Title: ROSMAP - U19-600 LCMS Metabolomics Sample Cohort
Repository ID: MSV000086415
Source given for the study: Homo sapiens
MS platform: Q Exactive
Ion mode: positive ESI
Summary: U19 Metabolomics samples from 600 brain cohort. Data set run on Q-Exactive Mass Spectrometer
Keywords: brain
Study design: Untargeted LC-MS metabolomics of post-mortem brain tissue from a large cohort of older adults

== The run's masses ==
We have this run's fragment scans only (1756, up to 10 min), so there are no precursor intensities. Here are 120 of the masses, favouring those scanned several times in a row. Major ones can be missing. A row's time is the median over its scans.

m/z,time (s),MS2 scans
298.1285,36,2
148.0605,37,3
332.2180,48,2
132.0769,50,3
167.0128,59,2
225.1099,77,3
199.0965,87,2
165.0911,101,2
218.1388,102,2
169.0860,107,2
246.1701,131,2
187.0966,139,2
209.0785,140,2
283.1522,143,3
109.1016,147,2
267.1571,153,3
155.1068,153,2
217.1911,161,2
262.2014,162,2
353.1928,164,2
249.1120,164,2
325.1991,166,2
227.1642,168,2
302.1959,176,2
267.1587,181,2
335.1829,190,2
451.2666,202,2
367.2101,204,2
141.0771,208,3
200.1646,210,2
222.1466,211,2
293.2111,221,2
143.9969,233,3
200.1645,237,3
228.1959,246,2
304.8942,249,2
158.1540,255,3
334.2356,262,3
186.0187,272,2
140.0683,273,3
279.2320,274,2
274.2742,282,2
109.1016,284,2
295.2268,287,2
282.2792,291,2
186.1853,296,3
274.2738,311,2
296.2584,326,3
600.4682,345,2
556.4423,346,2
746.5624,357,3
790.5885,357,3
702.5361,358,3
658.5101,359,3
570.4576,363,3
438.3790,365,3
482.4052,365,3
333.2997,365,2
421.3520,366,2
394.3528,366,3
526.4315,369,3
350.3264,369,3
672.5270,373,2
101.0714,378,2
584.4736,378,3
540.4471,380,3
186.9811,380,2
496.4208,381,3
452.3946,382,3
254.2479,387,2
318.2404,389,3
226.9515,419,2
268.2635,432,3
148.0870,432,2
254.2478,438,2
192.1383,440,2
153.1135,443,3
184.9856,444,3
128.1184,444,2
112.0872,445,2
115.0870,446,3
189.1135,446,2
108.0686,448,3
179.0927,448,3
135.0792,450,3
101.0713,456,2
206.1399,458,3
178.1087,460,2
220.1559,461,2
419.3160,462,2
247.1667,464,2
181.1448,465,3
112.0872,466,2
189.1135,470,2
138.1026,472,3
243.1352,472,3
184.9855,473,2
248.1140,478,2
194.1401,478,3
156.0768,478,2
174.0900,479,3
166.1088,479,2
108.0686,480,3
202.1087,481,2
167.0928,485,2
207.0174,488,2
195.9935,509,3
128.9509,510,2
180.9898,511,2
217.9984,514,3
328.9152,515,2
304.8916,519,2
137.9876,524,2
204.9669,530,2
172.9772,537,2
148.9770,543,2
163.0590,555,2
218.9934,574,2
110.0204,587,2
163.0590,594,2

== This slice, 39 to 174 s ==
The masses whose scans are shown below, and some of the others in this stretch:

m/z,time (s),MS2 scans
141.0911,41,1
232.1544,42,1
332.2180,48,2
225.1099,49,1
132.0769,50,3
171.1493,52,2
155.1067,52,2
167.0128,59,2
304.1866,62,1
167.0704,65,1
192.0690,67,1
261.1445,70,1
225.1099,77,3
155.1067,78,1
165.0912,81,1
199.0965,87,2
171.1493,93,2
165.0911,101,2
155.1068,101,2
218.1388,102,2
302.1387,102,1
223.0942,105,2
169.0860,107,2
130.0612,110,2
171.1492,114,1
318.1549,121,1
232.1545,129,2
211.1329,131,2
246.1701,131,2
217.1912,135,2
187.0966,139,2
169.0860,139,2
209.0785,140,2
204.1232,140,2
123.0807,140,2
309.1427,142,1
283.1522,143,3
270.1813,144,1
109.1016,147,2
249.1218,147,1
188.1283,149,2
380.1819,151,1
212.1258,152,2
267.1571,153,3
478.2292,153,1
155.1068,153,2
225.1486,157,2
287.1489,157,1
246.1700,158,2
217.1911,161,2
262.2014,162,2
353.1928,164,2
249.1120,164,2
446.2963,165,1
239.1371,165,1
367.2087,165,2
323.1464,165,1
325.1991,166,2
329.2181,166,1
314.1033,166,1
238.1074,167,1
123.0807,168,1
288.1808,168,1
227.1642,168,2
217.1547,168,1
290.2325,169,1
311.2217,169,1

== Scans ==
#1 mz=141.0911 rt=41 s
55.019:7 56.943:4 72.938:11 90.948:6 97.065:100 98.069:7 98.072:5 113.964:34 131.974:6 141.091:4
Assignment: Composition C8H13O2+; not identified further. Possibly formed in the source. (p = 1.00).
Peak assignments: 55.019 C3H3O+ (C5H10O lost); 97.065 C6H9O+ (C2H4O lost); 141.091 precursor

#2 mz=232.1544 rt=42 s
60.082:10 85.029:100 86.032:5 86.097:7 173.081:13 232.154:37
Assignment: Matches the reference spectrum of CAR 4:0: C11H21NO4, ion [M+H]+. The spectrum gives chain length, not branching or attachment site.
Peak assignments: 60.082 C3H10N+; 85.029 C4H5O2+; 173.081 C8H13O4+ (C3H9N lost); 232.154 precursor

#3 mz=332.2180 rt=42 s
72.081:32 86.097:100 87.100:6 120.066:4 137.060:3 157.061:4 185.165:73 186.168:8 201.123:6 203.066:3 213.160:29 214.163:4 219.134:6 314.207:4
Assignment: C15H30N3O5+; most likely C15H29N3O5 as [M+H]+. No structure assigned. (p = 0.98).
Peak assignments: 72.081 C4H10N+; 86.097 C5H12N+; 120.066 C4H10NO3+; 185.165 C10H21N2O+; 201.123 C9H17N2O3+; 213.160 C11H21N2O2+; 219.134 C9H19N2O4+
Chance of each structure for C15H29N3O5 [M+H]+: Leu-Val-Thr, CC(C)CC(N)C(=O)NC(C(=O)NC(C(=O)O)C(C)O)C(C)C: 9%; Ile-Val-Thr, CCC(C)C(N)C(=O)NC(C(=O)NC(C(=O)O)C(C)O)C(C)C: 3%; something else: 88%

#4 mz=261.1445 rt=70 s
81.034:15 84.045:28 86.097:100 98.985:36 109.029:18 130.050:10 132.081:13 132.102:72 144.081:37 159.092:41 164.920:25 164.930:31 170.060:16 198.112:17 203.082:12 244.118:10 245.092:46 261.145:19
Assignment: C11H21N2O5+; most likely C11H20N2O5 as [M+H]+. No structure assigned. (p = 0.77).
Peak assignments: 81.034 C5H5O+; 84.045 C4H6NO+; 86.097 C5H12N+; 109.029 C6H5O2+; 130.050 C5H8NO3+; 132.081 C9H10N+; 132.102 C6H14NO2+; 144.081 C10H10N+; 159.092 C10H11N2+; 198.112 C10H16NO3+ (CH5NO2 lost); 244.118 C11H18NO5+ (NH3 lost); 261.145 precursor
Chance of each structure for C11H20N2O5 [M+H]+: gamma-Glutamylleucine, CC(C)CC(NC(=O)CCC(N)C(=O)O)C(=O)O: 6%; gamma-Glu-Ile, CCC(C)C(NC(=O)CCC(N)C(=O)O)C(=O)O: 5%; something else: 89%

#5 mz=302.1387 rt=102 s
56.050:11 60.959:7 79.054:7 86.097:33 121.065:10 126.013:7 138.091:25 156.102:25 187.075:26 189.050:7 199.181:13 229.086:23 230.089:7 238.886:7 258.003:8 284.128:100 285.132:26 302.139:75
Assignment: C17H20NO4+; most likely C17H19NO4 as [M+H]+. No structure assigned. (p = 0.78).
Peak assignments: 56.050 C3H6N+; 79.054 C6H7+; 86.097 C5H12N+; 121.065 C8H9O+; 138.091 C8H12NO+; 156.102 C8H14NO2+; 187.075 C12H11O2+; 229.086 C14H13O3+ (C3H7NO lost); 302.139 precursor
Chance of each structure for C17H19NO4 [M+H]+: Oxymorphone, CN1CCC23c4c5ccc(O)c4OC2C(=O)CCC3(O)C1C5: 29%; Noroxycodone, COc1ccc2c3c1OC1C(=O)CCC4(O)C(C2)NCCC314: 9%; O=C1CCC2(O)C3Cc4ccc(O)c5c4C2(CCCN3)C1O5: 4%; something else: 58%

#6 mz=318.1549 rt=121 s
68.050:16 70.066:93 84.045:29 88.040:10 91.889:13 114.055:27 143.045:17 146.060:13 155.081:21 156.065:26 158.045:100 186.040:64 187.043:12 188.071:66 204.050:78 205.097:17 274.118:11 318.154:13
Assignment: C14H24NO7+; most likely C14H23NO7 as [M+H]+. No structure assigned. (p = 0.74).
Peak assignments: 68.050 C4H6N+; 70.066 C4H8N+; 84.045 C4H6NO+; 88.040 C3H6NO2+; 114.055 C5H8NO2+; 146.060 C9H8NO+; 156.065 C7H10NO3+; 158.045 C6H8NO4+; 186.040 C7H8NO5+; 188.071 C11H10NO2+; 204.050 C7H10NO6+; 318.154 precursor

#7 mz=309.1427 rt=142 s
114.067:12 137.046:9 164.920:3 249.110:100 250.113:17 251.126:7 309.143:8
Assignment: By mass alone: 137.046 C5H5N4O+, 114.067 C4H8N3O+. No confident formula. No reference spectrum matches.

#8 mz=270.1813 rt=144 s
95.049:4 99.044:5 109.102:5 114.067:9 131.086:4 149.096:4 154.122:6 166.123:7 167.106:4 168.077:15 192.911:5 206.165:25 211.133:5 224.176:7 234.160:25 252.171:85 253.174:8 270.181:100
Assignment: C13H24N3O3+; most likely C13H23N3O3 as [M+H]+. No structure assigned. (p = 0.93).
Peak assignments: 95.049 C6H7O+; 99.044 C5H7O2+; 109.102 C8H13+; 114.067 C4H8N3O+; 131.086 C10H11+; 149.096 C10H13O+; 154.122 C9H16NO+; 166.123 C10H16NO+; 167.106 C10H15O2+; 168.077 C7H10N3O2+; 206.165 C12H20N3+ (CH2O2 + H2O lost); 211.133 C12H19O3+ (CH5N3 lost); 224.176 C12H22N3O+ (CH2O2 lost); 234.160 C13H20N3O+ (2 H2O lost); 252.171 C13H22N3O2+ (H2O lost); 270.181 precursor

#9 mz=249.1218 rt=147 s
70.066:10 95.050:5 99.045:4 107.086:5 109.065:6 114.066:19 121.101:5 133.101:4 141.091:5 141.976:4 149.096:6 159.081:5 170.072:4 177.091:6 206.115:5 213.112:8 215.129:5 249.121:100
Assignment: By mass alone: 149.096 C10H13O+, 133.101 C10H13+, 121.101 C9H13+, 114.066 C4H8N3O+, 109.065 C7H9O+, 107.086 C8H11+, 99.045 C5H7O2+, 95.050 C6H7O+, 70.066 C4H8N+. Often a marker: 70.066 (proline immonium); isomers are possible. No confident formula. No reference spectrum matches.

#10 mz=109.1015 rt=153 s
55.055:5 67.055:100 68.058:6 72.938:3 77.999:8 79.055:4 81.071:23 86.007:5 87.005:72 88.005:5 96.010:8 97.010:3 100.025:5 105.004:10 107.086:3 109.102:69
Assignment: Composition C8H13+; not identified further. Possibly formed in the source. (p = 0.96).
Peak assignments: 55.055 C4H7+ (C4H6 lost); 67.055 C5H7+ (C3H6 lost); 81.071 C6H9+ (C2H4 lost); 109.102 precursor

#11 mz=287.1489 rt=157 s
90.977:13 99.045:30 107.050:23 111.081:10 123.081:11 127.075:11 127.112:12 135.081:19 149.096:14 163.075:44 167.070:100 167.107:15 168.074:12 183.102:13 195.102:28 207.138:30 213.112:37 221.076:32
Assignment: C14H23O6+; most likely C14H22O6 as [M+H]+. No structure assigned. (p = 0.92).
Peak assignments: 99.045 C5H7O2+; 107.050 C7H7O+; 111.081 C7H11O+; 123.081 C8H11O+; 127.075 C7H11O2+; 127.112 C8H15O+; 135.081 C9H11O+; 149.096 C10H13O+; 167.070 C9H11O3+; 167.107 C10H15O2+; 183.102 C10H15O3+; 195.102 C11H15O3+ (C3H8O3 lost); 207.138 C13H19O2+ (CH4O4 lost); 213.112 C11H17O4+ (C3H6O2 lost)
Chance of each structure for C14H22O6 [M+H]+: COc1cc(CCCO)cc(OC)c1OC(CO)CO: 33%; CCOC(=O)C(O)C1(C)CCC(C2(C)CCC(=O)O2)O1: 5%; something else: 62%

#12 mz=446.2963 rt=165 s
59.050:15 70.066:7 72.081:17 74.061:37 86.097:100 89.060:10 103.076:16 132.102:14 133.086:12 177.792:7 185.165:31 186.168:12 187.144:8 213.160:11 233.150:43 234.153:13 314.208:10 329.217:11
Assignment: By mass alone: 133.086 C6H13O3+, 132.102 C6H14NO2+, 103.076 C5H11O2+, 89.060 C4H9O2+, 86.097 C5H12N+, 74.061 C3H8NO+, 72.081 C4H10N+, 70.066 C4H8N+. Often a marker: 86.097 (leucine or isoleucine immonium); isomers are possible. No confident formula. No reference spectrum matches.

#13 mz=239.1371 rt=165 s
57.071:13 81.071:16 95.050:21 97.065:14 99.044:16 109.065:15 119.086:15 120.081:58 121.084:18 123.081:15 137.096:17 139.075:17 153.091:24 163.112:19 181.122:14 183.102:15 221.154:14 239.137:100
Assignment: By mass alone: 99.044 C5H7O2+, 97.065 C6H9O+, 81.071 C6H9+. No confident formula. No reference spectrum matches.

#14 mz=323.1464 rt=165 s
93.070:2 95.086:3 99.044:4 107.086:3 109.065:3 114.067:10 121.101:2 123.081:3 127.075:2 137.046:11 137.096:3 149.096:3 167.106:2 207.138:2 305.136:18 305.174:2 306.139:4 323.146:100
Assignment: Tentative composition C15H24NaO6+. A better scan would help confirm this. (p = 0.72).
Peak assignments: 93.070 C7H9+; 95.086 C7H11+; 99.044 C5H7O2+; 107.086 C8H11+; 109.065 C7H9O+; 121.101 C9H13+; 123.081 C8H11O+; 127.075 C7H11O2+; 137.096 C9H13O+; 149.096 C10H13O+; 167.106 C10H15O2+; 207.138 C13H19O2+; 305.136 C15H22NaO5+ (H2O lost); 323.146 precursor

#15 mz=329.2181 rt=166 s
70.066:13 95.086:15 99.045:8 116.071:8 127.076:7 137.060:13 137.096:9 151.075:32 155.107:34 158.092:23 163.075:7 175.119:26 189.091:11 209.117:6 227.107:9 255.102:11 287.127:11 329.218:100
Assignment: C15H29N4O4+; most likely C15H28N4O4 as [M+H]+. No structure assigned. A better scan would help confirm this. (p = 0.87).
Peak assignments: 70.066 C4H8N+; 95.086 C7H11+; 99.045 C5H7O2+; 116.071 C5H10NO2+; 127.076 C7H11O2+; 137.060 C8H9O2+; 137.096 C9H13O+; 151.075 C9H11O2+; 155.107 C9H15O2+; 158.092 C6H12N3O2+; 163.075 C10H11O2+; 175.119 C6H15N4O2+; 189.091 C12H13O2+; 209.117 C12H17O3+; 329.218 precursor

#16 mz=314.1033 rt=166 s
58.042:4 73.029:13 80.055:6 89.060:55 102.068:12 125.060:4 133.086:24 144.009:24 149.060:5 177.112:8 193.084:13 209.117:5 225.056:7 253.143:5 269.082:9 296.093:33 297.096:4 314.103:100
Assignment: C12H21NNaO5S+; most likely C12H21NO5S as [M+Na]+. No structure assigned. (p = 0.89). Class: Carboxylic acids and derivatives. A better scan would help confirm this.
Peak assignments: 73.029 C3H5O2+; 89.060 C4H9O2+; 125.060 C7H9O2+; 133.086 C6H13O3+; 149.060 C9H9O2+; 177.112 C8H17O4+; 193.084 C9H14NaO3+; 209.117 C12H17O3+; 225.056 C9H14NaO3S+ (C3H7NO2 lost); 314.103 precursor

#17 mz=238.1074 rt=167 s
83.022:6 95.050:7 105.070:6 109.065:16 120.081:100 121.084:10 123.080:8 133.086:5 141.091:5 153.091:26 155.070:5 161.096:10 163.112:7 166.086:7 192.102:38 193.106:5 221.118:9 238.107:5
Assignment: [M+H]+ of C12H15NO4; best candidate, uncertain: N-lactoyl-phenylalanine, CC(O)C(=O)NC(Cc1ccccc1)C(=O)O. (p = 0.52).
Peak assignments: 95.050 C6H7O+; 105.070 C8H9+; 109.065 C7H9O+; 120.081 C8H10N+; 123.080 C8H11O+; 133.086 C6H13O3+; 141.091 C8H13O2+ (C4H3NO2 lost); 153.091 C9H13O2+ (C3H3NO2 lost); 155.070 C8H11O3+ (C4H5NO lost); 161.096 C11H13O+ (CH3NO3 lost); 163.112 C11H15O+ (CHNO3 lost); 166.086 C9H12NO2+ (C3H4O2 lost); 192.102 C11H14NO2+ (CH2O2 lost); 238.107 precursor
Chance of each structure for C12H15NO4 [M+H]+: N-lactoyl-phenylalanine, CC(O)C(=O)NC(Cc1ccccc1)C(=O)O: 52%; 2-hydroxypropanoyl (2S)-2-amino-3-phenylpropanoate, CC(O)C(=O)OC(=O)C(N)Cc1ccccc1: 4%; something else: 44%

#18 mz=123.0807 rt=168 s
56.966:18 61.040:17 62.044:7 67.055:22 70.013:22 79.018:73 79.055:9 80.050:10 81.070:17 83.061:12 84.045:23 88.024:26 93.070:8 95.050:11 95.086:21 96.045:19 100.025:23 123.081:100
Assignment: C8H11O+; most likely C8H10O as [M+H]+. No structure assigned.

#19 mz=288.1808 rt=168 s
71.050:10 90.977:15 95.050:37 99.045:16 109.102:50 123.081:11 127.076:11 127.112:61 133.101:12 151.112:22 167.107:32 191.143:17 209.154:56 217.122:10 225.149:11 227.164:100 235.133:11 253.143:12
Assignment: C14H26NO5+; most likely C14H22O5 as [M+NH4]+. No structure assigned. (p = 0.77).
Peak assignments: 71.050 C4H7O+; 95.050 C6H7O+; 99.045 C5H7O2+; 109.102 C8H13+; 123.081 C8H11O+; 127.076 C7H11O2+; 127.112 C8H15O+; 133.101 C10H13+; 151.112 C10H15O+; 167.107 C10H15O2+; 191.143 C13H19O+; 209.154 C13H21O2+ (CH5NO3 lost); 217.122 C14H17O2+; 225.149 C13H21O3+ (CH5NO2 lost); 227.164 C13H23O3+ (CH3NO2 lost); 235.133 C14H19O3+ (2 H2O + NH3 lost); 253.143 C14H21O4+ (H2O + NH3 lost)

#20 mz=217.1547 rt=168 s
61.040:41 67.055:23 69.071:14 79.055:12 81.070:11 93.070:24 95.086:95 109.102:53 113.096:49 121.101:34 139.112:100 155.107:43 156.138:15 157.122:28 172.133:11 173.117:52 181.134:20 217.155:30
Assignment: C10H21N2O3+; most likely C10H20N2O3 as [M+H]+. No structure assigned. A better scan would help confirm this. (p = 0.74).
Peak assignments: 67.055 C5H7+; 69.071 C5H9+; 79.055 C6H7+; 81.070 C6H9+; 93.070 C7H9+; 95.086 C7H11+; 109.102 C8H13+; 113.096 C7H13O+; 121.101 C9H13+; 139.112 C9H15O+ (CH6N2O2 lost); 155.107 C9H15O2+ (CH6N2O lost); 156.138 C9H18NO+ (CH3NO2 lost); 157.122 C9H17O2+ (CH4N2O lost); 172.133 C9H18NO2+ (CH3NO lost); 173.117 C9H17O3+ (CH4N2 lost); 181.134 C10H17N2O+ (2 H2O lost); 217.155 precursor

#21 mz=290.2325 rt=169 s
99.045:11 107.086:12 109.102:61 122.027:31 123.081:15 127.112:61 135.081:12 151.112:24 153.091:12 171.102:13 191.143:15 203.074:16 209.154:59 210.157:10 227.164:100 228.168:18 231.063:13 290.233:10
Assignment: C15H32NO4+; most likely C15H28O4 as [M+NH4]+. No structure assigned. (p = 0.83).
Peak assignments: 99.045 C5H7O2+; 107.086 C8H11+; 109.102 C8H13+; 123.081 C8H11O+; 127.112 C8H15O+; 135.081 C9H11O+; 151.112 C10H15O+; 153.091 C9H13O2+; 191.143 C13H19O+; 209.154 C13H21O2+; 227.164 C13H23O3+; 290.233 precursor

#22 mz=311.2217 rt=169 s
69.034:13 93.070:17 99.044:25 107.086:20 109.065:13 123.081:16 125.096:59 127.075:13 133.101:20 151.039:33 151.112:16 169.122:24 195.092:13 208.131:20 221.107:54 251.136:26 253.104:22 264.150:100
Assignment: By mass alone: 151.112 C10H15O+, 133.101 C10H13+, 127.075 C7H11O2+, 125.096 C8H13O+, 123.081 C8H11O+, 109.065 C7H9O+, 107.086 C8H11+, 99.044 C5H7O2+, 93.070 C7H9+, 69.034 C4H5O+. No confident formula. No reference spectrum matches.

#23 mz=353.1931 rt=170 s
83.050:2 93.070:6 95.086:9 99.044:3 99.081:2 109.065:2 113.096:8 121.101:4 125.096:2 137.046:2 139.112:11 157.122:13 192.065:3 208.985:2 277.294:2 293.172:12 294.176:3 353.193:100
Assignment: Tentative composition C17H30NaO6+. (p = 0.56).
Peak assignments: 83.050 C5H7O+; 93.070 C7H9+; 95.086 C7H11+; 99.044 C5H7O2+; 99.081 C6H11O+; 109.065 C7H9O+; 113.096 C7H13O+; 121.101 C9H13+; 125.096 C8H13O+; 137.046 C4H9O5+; 139.112 C9H15O+; 157.122 C9H17O2+; 353.193 precursor

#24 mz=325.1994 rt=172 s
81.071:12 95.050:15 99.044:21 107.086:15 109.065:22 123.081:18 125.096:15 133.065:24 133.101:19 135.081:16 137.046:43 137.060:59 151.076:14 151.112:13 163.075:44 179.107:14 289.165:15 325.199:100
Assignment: By mass alone: 151.112 C10H15O+, 151.076 C9H11O2+, 137.046 C5H5N4O+, 135.081 C9H11O+, 133.101 C10H13+, 133.065 C9H9O+, 125.096 C8H13O+, 123.081 C8H11O+, 109.065 C7H9O+, 107.086 C8H11+, 99.044 C5H7O2+, 95.050 C6H7O+. No confident formula. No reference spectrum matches.

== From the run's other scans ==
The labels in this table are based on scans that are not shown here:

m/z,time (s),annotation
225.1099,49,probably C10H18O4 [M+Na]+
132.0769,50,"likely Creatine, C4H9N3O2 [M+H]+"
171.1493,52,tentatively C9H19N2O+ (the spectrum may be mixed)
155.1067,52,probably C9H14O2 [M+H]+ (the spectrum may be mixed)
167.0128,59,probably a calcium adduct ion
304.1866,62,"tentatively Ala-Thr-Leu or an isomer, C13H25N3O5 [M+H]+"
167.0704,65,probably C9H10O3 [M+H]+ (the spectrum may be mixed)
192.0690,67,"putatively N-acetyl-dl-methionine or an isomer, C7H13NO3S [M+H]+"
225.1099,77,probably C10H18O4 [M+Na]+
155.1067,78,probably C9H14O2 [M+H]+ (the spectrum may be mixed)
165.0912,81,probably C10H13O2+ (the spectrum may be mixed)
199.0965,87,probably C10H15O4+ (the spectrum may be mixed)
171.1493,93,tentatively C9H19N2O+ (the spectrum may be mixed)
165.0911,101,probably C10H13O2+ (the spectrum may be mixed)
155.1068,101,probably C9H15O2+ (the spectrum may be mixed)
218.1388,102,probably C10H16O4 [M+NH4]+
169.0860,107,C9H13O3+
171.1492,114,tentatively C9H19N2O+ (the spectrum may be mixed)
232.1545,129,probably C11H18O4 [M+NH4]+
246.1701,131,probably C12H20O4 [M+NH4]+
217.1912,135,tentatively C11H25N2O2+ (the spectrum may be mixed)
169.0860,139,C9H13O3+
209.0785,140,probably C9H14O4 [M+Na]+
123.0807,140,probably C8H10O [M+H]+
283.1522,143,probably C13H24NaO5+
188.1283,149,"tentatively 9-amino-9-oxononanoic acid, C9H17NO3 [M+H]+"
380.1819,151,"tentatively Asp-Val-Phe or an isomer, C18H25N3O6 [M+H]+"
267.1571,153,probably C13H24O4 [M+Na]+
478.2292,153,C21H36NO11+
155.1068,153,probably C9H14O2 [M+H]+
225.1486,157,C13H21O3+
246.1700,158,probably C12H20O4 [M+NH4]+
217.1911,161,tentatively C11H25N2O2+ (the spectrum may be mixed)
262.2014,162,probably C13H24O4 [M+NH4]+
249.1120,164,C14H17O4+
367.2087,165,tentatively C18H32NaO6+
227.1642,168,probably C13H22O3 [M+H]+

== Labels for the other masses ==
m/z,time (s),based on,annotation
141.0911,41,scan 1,C8H13O2+
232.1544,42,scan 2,"putatively CAR 4:0, C11H21NO4 [M+H]+"
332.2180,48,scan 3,probably C15H29N3O5 [M+H]+
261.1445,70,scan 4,probably C11H20N2O5 [M+H]+
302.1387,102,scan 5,probably C17H19NO4 [M+H]+
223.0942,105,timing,probably [M+Na]+ of the molecule that gives 218.1388 (C10H16O4)
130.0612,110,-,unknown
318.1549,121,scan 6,probably C14H23NO7 [M+H]+
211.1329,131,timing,probably [M+H-H2O]+ of the molecule that gives 246.1701 (C12H20O4)
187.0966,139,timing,probably [M+H]+ of the molecule that gives 209.0785 (C9H14O4)
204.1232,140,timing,probably [M+NH4]+ of the molecule that gives 209.0785 (C9H14O4)
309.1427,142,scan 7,unknown
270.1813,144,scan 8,probably C13H23N3O3 [M+H]+
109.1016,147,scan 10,probably C8H13+
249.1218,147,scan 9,unknown
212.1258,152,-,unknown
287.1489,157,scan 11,probably C14H22O6 [M+H]+
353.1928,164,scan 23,tentatively C17H30NaO6+
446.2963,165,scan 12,unknown
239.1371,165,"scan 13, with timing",probably [M+Na]+ of the molecule that gives 217.1547 (C10H20N2O3)
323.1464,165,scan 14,tentatively C15H24NaO6+
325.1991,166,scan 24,unknown
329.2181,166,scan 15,probably C15H28N4O4 [M+H]+
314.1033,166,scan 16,probably C12H21NO5S [M+Na]+
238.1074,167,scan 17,"tentatively N-lactoyl-phenylalanine, C12H15NO4 [M+H]+"
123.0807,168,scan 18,probably C8H10O [M+H]+
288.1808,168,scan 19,probably C14H22O5 [M+NH4]+
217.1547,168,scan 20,probably C10H20N2O3 [M+H]+
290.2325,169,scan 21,probably C15H28O4 [M+NH4]+
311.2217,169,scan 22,unknown

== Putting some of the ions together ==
- At 102 s, 2 masses probably come from one molecule, C10H16O4: 218.1388 [M+NH4]+ and 223.0942 [M+Na]+.
- At 131 s, 2 masses probably come from one molecule, C12H20O4: 246.1701 [M+NH4]+ and 211.1329 [M+H-H2O]+.
- At 140 s, 3 masses probably come from one molecule, C9H14O4: 209.0785 [M+Na]+, 187.0966 [M+H]+ and 204.1232 [M+NH4]+.
- At 168 s, 2 masses probably come from one molecule, C10H20N2O3: 217.1547 [M+H]+ and 239.1371 [M+Na]+.